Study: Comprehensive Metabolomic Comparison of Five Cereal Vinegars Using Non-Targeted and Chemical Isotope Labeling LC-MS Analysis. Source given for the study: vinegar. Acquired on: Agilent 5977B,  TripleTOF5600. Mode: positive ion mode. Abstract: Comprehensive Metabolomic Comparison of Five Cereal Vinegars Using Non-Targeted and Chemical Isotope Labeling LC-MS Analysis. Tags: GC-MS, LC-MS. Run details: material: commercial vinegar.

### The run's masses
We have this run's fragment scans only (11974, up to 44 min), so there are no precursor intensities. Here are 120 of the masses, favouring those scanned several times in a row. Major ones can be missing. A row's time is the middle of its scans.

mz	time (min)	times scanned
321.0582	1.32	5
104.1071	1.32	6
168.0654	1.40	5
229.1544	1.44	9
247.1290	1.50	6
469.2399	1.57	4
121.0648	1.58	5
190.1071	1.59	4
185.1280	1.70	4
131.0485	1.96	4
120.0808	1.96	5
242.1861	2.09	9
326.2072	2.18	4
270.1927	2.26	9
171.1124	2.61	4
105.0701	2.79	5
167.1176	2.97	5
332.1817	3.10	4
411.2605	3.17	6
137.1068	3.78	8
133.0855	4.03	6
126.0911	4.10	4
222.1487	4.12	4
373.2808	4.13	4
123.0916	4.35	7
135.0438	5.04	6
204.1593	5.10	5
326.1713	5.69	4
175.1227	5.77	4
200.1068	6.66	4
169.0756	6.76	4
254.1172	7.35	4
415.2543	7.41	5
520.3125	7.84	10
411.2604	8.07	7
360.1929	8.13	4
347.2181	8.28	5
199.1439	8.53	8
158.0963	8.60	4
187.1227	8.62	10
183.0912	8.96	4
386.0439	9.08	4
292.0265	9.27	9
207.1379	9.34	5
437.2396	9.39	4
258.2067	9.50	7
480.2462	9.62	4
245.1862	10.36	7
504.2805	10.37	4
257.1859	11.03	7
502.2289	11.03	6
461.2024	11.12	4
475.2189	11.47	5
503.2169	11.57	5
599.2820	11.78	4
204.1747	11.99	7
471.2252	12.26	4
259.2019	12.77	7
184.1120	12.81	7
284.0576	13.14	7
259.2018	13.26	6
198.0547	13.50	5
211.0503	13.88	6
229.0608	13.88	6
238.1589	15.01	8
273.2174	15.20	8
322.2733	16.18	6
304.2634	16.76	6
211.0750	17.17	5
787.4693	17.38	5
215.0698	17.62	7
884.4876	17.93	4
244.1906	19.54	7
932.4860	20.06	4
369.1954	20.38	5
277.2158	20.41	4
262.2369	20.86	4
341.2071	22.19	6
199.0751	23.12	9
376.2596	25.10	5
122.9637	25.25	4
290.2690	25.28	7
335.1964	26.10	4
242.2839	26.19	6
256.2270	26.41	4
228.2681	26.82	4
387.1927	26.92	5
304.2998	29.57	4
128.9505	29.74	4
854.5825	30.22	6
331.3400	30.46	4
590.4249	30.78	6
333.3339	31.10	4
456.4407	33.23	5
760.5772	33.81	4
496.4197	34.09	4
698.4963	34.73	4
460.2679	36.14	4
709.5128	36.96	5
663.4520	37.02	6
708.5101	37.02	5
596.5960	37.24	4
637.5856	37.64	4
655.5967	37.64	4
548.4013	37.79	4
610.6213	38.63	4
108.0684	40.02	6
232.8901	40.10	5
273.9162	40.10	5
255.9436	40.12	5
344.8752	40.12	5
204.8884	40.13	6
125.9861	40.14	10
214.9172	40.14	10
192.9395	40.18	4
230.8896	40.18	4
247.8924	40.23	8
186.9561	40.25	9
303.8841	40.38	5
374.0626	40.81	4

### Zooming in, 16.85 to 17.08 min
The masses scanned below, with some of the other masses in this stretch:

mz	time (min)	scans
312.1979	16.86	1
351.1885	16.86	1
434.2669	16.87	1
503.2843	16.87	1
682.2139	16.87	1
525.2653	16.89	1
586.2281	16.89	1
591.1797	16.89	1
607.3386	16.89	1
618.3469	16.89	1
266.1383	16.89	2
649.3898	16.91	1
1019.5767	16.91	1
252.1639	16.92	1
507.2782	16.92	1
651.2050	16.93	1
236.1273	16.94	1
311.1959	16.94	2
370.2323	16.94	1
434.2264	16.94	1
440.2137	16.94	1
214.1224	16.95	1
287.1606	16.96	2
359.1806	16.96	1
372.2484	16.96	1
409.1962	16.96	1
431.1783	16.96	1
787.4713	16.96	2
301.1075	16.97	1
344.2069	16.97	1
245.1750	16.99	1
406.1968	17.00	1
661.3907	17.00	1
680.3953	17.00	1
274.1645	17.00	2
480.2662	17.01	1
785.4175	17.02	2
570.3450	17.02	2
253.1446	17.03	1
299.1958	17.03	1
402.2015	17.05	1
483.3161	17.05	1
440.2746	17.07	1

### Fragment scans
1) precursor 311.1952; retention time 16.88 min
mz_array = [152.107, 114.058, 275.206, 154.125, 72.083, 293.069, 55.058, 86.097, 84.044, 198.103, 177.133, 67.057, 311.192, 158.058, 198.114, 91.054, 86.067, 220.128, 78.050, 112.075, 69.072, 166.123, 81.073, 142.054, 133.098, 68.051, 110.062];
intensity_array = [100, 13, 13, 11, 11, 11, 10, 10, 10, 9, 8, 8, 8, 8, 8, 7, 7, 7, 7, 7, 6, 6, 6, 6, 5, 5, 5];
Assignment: Tentative composition C16H27N2O4+. (p = 0.59).
Assigned peaks:
- m/z 198.114 C10H16NO3+
- m/z 166.123 C10H16NO+
- m/z 152.107 C9H14NO+
- m/z 133.098 C5H13N2O2+
- m/z 112.075 C6H10NO+
- m/z 91.054 C7H7+
- m/z 86.097 C5H12N+
- m/z 84.044 C4H6NO+

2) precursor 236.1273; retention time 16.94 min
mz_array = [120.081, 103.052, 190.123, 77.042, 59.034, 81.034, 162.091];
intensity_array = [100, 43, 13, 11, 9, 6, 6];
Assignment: C13H18NO3+; most likely C13H17NO3 as [M+H]+. No structure assigned. (p = 0.96). Likely class: Carboxylic acids and derivatives.
Structure candidates for C13H17NO3 [M+H]+, most likely first:
- 2-(2-methylpropanoylamino)-3-phenylpropanoic acid, CC(C)C(=O)NC(Cc1ccccc1)C(=O)O: 47%
- Phe-C4:0, CCCC(=O)NC(Cc1ccccc1)C(=O)O: 3%
- not listed: 50%
Assigned peaks:
- m/z 190.123 C12H16NO+ (loss of CH2O2)
- m/z 162.091 C10H12NO+ (loss of C3H6O2)
- m/z 120.081 C8H10N+
- m/z 81.034 C5H5O+

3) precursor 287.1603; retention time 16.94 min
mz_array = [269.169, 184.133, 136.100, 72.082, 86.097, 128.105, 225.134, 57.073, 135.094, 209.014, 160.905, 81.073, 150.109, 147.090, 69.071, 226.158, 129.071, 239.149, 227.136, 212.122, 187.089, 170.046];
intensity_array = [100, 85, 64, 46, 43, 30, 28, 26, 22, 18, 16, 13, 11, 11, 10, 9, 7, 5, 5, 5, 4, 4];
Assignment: By mass alone: 129.071 C10H9+, 86.097 C5H12N+, 69.071 C5H9+. Commonly read as 86.097 (leucine or isoleucine immonium), though other structures fit. No formula scored well. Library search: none.

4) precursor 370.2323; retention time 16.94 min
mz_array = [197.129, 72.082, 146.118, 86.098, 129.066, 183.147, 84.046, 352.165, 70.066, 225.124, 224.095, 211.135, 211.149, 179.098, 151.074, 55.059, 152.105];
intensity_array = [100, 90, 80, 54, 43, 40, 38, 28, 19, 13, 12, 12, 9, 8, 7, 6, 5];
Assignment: Tentative composition C18H32N3O5+. (p = 0.80).
Assigned peaks:
- m/z 225.124 C11H17N2O3+
- m/z 211.149 C16H19+
- m/z 211.135 C15H17N+•
- m/z 197.129 C10H17N2O2+
- m/z 146.118 C7H16NO2+
- m/z 129.066 C5H9N2O2+
- m/z 70.066 C4H8N+

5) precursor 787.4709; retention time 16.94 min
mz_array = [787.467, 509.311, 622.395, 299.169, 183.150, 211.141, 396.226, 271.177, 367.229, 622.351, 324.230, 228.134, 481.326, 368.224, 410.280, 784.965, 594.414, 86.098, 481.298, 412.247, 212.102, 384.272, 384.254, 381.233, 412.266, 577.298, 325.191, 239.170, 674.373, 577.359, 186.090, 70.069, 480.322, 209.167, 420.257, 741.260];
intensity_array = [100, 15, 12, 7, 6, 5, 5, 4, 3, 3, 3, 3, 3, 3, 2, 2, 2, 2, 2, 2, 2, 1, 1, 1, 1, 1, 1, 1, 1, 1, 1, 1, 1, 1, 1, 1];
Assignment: C39H63N8O9+; most likely C39H62N8O9 as [M+H]+. No structure assigned. (p = 0.93).
Assigned peaks:
- m/z 787.467 precursor
- m/z 674.373 C34H52N5O9+
- m/z 622.351 C35H48N3O7+
- m/z 577.298 C27H41N6O8+
- m/z 410.280 C25H36N3O2+
- m/z 325.191 C20H25N2O2+
- m/z 271.177 C12H23N4O3+
- m/z 228.134 C10H18N3O3+
- m/z 183.150 C10H19N2O+
- m/z 86.098 C5H12N+

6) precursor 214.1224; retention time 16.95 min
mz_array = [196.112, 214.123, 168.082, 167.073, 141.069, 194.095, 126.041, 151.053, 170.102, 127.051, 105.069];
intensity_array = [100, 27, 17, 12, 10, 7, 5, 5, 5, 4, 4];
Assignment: Tentative composition C14H16NO+. The call may need more than this one scan. (p = 0.82).
Assigned peaks:
- m/z 214.123 precursor
- m/z 196.112 C14H14N+ (loss of H2O)
- m/z 167.073 C12H9N+•
- m/z 141.069 C11H9+ (loss of C3H7NO)
- m/z 105.069 C8H9+

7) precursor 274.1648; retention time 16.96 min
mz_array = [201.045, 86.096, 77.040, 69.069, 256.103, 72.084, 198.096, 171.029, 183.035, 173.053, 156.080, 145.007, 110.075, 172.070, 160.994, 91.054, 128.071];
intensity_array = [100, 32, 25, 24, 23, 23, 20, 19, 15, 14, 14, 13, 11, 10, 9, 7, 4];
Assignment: By mass alone: 86.096 C5H12N+. Commonly read as 86.096 (leucine or isoleucine immonium), though other structures fit. No formula scored well. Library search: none.

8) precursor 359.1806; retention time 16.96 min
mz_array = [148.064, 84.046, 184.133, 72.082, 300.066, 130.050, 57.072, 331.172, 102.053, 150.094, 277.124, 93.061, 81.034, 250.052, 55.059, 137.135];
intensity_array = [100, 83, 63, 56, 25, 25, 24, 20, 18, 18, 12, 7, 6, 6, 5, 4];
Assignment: By mass alone: 130.050 C5H8NO3+, 81.034 C5H5O+. No formula scored well. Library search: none.

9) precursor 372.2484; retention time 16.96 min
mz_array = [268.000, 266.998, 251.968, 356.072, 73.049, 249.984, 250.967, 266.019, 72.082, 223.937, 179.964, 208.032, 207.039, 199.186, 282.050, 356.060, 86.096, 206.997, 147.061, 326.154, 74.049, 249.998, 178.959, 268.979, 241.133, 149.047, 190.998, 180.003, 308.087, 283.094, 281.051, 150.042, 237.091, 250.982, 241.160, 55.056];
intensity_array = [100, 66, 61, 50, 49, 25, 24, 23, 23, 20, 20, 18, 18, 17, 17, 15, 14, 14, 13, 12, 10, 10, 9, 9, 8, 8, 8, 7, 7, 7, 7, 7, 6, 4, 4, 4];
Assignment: By mass alone: 86.096 C5H12N+, 72.082 C4H10N+. No formula scored well. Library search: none.

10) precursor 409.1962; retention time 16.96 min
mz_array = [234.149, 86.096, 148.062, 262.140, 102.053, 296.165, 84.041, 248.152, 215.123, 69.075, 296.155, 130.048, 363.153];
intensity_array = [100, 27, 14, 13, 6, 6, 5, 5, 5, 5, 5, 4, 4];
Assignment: By mass alone: 86.096 C5H12N+. Commonly read as 86.096 (leucine or isoleucine immonium), though other structures fit. No formula scored well. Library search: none.

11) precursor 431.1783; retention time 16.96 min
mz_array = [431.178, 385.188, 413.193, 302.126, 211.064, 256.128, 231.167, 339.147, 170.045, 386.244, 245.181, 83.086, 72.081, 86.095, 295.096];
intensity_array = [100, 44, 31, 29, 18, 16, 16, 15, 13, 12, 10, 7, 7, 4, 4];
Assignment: By mass alone: 83.086 C6H11+, 72.081 C4H10N+. No formula scored well. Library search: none.

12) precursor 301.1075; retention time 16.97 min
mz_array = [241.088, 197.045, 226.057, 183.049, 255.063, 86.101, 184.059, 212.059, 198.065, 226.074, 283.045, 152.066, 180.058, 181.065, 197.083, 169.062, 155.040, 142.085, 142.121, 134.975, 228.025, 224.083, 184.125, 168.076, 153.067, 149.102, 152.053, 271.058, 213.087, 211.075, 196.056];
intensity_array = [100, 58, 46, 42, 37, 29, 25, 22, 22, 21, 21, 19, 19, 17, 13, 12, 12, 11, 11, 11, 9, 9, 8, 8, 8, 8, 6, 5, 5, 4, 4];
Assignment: C17H17O5+; most likely C17H16O5 as [M+H]+. No structure assigned.

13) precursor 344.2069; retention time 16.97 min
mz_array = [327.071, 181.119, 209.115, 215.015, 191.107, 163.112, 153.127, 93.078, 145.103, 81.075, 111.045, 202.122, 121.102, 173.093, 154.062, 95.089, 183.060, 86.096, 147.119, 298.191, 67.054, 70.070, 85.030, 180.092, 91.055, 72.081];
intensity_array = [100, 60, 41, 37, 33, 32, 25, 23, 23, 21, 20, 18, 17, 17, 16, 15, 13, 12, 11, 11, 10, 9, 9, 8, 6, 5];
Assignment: Tentative composition C17H30NO6+. The call may need more than this one scan. Much of the strong signal is not assigned to this ion.

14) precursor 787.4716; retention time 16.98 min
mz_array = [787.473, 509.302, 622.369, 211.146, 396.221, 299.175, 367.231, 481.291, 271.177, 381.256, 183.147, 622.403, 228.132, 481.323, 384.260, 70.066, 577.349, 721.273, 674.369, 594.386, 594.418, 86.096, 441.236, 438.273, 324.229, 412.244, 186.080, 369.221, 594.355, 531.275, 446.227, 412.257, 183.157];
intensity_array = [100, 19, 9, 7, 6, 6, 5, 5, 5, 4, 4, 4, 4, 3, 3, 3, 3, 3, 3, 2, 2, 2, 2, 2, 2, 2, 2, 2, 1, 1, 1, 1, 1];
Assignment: C39H63N8O9+; most likely C39H62N8O9 as [M+H]+. No structure assigned. This scan alone may not settle the call. (p = 0.89).
Assigned peaks:
- m/z 787.473 precursor
- m/z 674.369 C36H48N7O6+
- m/z 531.275 C22H39N6O9+
- m/z 324.229 C17H30N3O3+
- m/z 271.177 C12H23N4O3+
- m/z 228.132 C5H18N5O5+
- m/z 211.146 C11H19N2O2+
- m/z 86.096 C5H12N+
- m/z 70.066 C4H8N+

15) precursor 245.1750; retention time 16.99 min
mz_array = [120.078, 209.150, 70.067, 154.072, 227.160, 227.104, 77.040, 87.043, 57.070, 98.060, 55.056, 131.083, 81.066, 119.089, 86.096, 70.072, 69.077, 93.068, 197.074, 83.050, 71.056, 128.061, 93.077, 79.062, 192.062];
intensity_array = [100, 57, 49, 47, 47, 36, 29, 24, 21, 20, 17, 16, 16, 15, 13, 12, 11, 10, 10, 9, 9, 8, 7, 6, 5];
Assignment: By mass alone: 86.096 C5H12N+, 83.050 C5H7O+, 57.070 C4H9+. No formula scored well. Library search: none.

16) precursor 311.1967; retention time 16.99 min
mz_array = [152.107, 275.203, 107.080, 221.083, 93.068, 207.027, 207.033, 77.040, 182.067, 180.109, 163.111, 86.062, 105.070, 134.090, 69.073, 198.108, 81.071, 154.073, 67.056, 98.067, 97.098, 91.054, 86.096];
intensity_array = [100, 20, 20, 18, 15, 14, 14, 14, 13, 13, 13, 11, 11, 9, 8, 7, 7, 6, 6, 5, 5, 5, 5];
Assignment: Tentative composition C16H27N2O4+.

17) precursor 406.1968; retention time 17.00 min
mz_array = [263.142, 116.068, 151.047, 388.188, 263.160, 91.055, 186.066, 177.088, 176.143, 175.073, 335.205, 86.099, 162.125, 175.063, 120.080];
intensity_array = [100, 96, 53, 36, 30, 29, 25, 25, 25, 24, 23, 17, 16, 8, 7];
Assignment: Tentative composition C20H28N3O6+. (p = 0.68).
Assigned peaks:
- m/z 388.188 C20H26N3O5+ (loss of H2O)
- m/z 263.160 C11H23N2O5+
- m/z 186.066 C10H8N3O+
- m/z 177.088 C6H13N2O4+
- m/z 176.143 C12H18N+
- m/z 175.073 C9H9N3O+•
- m/z 162.125 C6H16N3O2+
- m/z 120.080 C8H10N+
- m/z 91.055 C7H7+

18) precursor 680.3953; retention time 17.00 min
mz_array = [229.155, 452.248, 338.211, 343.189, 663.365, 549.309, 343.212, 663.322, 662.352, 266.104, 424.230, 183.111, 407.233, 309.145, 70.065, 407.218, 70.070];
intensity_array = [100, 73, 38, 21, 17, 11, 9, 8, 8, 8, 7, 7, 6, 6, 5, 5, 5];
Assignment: By mass alone: 70.065 C4H8N+. No formula scored well. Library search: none.

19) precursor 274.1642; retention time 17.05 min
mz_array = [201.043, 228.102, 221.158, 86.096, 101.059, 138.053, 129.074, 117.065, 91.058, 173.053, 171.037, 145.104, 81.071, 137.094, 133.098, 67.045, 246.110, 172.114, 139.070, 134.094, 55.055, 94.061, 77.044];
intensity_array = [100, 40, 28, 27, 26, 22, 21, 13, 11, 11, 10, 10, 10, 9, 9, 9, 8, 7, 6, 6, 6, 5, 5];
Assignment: By mass alone: 86.096 C5H12N+. No formula scored well. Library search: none.

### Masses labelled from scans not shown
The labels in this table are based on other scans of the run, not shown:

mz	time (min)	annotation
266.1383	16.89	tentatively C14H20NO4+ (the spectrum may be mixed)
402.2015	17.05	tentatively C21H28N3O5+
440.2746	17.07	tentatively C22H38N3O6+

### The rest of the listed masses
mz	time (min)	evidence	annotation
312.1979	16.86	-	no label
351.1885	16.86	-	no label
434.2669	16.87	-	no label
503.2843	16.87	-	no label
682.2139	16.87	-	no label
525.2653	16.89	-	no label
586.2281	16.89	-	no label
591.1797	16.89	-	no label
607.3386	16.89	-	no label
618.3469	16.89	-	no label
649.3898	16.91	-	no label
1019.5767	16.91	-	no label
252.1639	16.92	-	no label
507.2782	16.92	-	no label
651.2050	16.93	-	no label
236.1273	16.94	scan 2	probably C13H17NO3 [M+H]+
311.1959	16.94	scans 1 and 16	tentatively C16H27N2O4+
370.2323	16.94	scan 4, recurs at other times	tentatively C18H32N3O5+ (perhaps background, or a peak's tail)
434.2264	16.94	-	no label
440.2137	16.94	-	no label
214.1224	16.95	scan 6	tentatively C14H16NO+
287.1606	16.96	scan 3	no label
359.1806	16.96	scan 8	no label
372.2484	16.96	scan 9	no label
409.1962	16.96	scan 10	no label
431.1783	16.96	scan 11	no label
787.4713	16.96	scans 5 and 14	probably C39H62N8O9 [M+H]+
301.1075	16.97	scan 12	probably C17H16O5 [M+H]+
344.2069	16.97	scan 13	tentatively C17H30NO6+ (the spectrum may be mixed)
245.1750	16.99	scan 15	no label
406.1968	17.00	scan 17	tentatively C20H28N3O6+
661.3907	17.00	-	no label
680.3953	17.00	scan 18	no label
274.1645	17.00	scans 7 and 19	no label
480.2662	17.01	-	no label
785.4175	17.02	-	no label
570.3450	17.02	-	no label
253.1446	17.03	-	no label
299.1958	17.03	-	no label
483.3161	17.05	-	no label